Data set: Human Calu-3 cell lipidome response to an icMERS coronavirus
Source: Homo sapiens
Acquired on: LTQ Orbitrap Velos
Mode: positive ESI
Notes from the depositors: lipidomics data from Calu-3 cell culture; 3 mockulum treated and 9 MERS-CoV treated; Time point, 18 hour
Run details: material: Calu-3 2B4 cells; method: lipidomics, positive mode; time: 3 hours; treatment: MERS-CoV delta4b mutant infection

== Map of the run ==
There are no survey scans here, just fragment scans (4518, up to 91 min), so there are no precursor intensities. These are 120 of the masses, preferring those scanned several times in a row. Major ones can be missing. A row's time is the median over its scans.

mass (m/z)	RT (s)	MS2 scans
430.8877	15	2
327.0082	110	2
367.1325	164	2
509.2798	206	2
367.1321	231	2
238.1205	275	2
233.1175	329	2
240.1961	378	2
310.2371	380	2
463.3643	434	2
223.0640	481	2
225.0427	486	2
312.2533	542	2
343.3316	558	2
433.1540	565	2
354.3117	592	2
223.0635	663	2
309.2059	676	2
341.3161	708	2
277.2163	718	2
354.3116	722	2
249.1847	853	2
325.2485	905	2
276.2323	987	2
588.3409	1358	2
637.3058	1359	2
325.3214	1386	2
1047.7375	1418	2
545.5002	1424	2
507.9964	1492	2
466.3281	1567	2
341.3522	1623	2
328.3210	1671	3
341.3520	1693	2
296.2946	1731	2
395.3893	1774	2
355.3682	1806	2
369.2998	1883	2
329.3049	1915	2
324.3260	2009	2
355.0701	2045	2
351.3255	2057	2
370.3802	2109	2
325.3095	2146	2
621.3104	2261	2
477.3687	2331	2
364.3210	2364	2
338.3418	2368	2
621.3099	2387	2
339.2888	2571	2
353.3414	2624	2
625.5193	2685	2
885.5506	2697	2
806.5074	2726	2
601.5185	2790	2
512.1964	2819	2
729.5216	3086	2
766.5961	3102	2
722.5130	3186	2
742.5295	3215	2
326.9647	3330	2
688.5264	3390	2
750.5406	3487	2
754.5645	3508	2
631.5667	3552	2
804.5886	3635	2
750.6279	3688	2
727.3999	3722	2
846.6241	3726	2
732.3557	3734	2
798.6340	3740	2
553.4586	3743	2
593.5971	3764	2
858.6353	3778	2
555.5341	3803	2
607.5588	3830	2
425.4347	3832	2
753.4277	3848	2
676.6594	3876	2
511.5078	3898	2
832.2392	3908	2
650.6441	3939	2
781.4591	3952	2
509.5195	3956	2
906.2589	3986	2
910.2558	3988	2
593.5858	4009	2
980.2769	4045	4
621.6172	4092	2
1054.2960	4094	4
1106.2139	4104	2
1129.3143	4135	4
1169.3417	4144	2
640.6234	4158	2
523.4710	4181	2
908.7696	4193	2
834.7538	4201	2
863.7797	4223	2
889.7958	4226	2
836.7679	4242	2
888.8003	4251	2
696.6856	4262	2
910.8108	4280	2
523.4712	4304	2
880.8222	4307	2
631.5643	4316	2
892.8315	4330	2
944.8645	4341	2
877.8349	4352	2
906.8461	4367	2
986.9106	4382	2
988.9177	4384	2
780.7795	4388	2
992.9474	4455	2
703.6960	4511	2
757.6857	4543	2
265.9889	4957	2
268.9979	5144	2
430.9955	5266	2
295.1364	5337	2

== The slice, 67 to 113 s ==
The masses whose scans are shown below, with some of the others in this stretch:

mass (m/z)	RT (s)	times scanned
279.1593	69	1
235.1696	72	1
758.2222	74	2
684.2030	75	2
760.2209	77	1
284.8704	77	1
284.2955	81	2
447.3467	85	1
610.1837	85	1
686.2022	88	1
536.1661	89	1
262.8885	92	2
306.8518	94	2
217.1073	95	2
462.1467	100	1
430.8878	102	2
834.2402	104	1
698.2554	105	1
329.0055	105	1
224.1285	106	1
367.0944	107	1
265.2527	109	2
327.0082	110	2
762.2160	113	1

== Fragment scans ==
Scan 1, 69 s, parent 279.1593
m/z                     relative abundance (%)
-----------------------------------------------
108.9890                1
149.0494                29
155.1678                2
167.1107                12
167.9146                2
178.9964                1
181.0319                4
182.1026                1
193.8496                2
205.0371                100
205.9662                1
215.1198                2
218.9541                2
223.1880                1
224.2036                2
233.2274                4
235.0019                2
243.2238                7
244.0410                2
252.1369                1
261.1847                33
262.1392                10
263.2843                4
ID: Tentative composition C16H23O4+. A better scan would help confirm this. Much of the strong signal is not assigned to this ion.

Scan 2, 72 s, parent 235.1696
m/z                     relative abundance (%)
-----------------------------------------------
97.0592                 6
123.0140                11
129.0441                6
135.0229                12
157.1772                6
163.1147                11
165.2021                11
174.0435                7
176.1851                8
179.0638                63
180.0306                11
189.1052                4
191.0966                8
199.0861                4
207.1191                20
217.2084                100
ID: Tentative composition C15H23O2+. A better scan would help confirm this. Much of the strong signal is not assigned to this ion.

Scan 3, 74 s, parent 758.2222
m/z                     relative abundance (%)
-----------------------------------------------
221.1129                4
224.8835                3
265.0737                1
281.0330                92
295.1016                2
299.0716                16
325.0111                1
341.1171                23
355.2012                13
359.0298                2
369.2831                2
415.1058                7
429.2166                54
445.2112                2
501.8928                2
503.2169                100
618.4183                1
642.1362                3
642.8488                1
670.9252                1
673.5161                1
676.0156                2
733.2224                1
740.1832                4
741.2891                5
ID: Reads as siloxane background ion. A better scan would help confirm this.

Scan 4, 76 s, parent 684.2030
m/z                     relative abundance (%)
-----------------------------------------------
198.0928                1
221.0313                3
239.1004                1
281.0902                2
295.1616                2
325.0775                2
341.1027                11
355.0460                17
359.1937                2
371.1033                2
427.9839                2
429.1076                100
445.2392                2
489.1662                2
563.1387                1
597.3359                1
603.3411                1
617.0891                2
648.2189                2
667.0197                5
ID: Reads as siloxane background ion. A better scan would help confirm this.

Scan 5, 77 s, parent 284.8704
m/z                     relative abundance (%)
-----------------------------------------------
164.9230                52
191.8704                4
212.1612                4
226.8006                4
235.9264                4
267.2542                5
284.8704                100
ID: Reads as inorganic or metal-containing ion.

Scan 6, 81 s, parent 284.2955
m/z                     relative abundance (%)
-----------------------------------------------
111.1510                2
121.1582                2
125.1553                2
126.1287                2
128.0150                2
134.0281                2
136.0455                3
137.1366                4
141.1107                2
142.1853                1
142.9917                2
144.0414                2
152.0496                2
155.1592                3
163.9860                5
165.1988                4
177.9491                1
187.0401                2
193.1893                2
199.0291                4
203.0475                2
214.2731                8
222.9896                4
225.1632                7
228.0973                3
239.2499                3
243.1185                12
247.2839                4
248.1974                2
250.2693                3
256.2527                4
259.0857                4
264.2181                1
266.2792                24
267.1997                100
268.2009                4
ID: Tentative composition C18H38NO+. A better scan would help confirm this.

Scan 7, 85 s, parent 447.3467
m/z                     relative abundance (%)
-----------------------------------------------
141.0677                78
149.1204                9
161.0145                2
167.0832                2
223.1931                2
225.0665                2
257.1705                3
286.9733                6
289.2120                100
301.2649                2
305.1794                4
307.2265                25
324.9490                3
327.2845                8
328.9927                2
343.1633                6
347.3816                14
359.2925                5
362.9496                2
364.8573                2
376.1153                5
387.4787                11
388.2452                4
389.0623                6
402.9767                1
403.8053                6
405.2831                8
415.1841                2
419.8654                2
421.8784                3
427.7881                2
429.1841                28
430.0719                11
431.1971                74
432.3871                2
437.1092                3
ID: Tentative composition C28H47O4+. A better scan would help confirm this. Much of the strong signal is not assigned to this ion.

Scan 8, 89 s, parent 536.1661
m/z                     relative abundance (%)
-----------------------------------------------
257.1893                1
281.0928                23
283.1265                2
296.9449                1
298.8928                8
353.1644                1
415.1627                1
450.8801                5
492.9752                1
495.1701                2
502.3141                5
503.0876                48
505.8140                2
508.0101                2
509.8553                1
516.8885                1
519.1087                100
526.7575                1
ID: Reads as siloxane background ion. A better scan would help confirm this.

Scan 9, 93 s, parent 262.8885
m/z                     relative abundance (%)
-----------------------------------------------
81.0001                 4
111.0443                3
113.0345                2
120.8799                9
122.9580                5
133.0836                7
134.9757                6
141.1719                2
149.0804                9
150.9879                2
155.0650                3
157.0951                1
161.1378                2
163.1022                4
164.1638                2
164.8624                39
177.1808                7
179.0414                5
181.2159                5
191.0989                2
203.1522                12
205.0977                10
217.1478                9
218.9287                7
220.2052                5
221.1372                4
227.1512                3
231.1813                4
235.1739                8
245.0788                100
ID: Reads as inorganic or metal-containing ion. A better scan would help confirm this.

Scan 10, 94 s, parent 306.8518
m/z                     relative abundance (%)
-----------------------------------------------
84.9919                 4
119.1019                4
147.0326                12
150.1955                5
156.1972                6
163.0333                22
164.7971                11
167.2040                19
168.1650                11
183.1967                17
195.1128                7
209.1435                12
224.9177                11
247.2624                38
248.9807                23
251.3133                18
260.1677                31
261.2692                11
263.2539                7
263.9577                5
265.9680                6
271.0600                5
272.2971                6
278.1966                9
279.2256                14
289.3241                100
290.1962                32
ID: Reads as inorganic or metal-containing ion. A better scan would help confirm this.

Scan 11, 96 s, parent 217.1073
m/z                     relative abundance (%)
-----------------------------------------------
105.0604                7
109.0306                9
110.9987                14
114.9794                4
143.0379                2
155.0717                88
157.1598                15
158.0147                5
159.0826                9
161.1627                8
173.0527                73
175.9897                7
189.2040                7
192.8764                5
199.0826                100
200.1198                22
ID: Tentative composition C10H17O5+. A better scan would help confirm this. Much of the strong signal is not assigned to this ion.

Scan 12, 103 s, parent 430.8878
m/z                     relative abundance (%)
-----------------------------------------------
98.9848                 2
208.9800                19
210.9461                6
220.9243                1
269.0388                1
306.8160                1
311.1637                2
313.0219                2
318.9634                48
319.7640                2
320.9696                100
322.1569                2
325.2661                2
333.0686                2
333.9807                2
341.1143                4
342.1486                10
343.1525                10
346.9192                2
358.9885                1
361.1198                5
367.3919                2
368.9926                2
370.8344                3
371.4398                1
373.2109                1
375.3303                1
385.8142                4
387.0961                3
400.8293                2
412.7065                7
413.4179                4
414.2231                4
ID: Reads as inorganic or metal-containing ion. A better scan would help confirm this.

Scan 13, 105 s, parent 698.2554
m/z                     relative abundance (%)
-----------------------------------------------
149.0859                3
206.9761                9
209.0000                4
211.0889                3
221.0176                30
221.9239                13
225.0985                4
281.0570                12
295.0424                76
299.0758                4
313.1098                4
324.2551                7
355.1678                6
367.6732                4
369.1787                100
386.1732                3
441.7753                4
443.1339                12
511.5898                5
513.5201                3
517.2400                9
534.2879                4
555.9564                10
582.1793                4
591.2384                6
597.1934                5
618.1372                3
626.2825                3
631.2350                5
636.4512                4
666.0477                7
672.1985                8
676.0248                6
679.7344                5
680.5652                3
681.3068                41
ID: Reads as siloxane background ion. A better scan would help confirm this.

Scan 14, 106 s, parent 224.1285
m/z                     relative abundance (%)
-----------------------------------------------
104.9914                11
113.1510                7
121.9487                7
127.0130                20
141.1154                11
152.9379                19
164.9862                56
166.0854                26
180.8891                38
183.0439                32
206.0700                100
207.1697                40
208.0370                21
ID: Tentative composition C12H18NO3+. A better scan would help confirm this. Much of the strong signal is not assigned to this ion.

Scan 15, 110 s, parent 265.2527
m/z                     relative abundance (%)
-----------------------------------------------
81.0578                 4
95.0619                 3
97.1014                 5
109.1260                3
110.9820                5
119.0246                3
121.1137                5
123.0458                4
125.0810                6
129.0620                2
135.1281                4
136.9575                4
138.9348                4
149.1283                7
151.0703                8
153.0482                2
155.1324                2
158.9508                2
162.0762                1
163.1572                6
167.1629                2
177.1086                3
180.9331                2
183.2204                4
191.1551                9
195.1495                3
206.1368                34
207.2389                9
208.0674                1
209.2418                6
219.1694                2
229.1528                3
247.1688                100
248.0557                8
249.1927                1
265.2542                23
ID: The ion is C18H33O+. A better scan would help confirm this. Much of the strong signal is not assigned to this ion.

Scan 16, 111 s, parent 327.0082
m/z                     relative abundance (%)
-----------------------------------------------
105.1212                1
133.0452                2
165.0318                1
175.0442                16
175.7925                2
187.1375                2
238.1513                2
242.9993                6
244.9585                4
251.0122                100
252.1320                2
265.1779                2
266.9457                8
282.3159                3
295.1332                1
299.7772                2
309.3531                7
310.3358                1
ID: The ion is C9H19Cl3O4P+. A better scan would help confirm this.

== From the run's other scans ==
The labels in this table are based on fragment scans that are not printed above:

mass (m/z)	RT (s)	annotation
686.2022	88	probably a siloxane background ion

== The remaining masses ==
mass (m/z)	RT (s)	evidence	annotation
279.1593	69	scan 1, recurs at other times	tentatively C16H23O4+ (the spectrum may be mixed) (perhaps background, or a peak's tail)
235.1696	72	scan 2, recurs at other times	tentatively C15H23O2+ (the spectrum may be mixed) (perhaps background, or a peak's tail)
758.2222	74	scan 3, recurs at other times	probably a siloxane background ion (perhaps background, or a peak's tail)
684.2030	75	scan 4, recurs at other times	probably a siloxane background ion (perhaps background, or a peak's tail)
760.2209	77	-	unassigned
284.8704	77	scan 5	probably an inorganic or metal-containing ion
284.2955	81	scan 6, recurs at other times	tentatively C18H38NO+ (perhaps background, or a peak's tail)
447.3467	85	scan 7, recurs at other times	tentatively C28H47O4+ (the spectrum may be mixed) (perhaps background, or a peak's tail)
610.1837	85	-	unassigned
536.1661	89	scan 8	probably a siloxane background ion
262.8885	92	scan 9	probably an inorganic or metal-containing ion
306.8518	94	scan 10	probably an inorganic or metal-containing ion
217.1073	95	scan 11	tentatively C10H17O5+ (the spectrum may be mixed)
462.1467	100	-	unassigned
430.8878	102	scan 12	probably an inorganic or metal-containing ion
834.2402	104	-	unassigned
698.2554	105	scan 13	probably a siloxane background ion
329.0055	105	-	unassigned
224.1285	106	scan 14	tentatively C12H18NO3+ (the spectrum may be mixed)
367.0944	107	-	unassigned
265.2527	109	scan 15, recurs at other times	probably C18H33O+ (the spectrum may be mixed) (perhaps background, or a peak's tail)
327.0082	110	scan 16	probably C9H19Cl3O4P+
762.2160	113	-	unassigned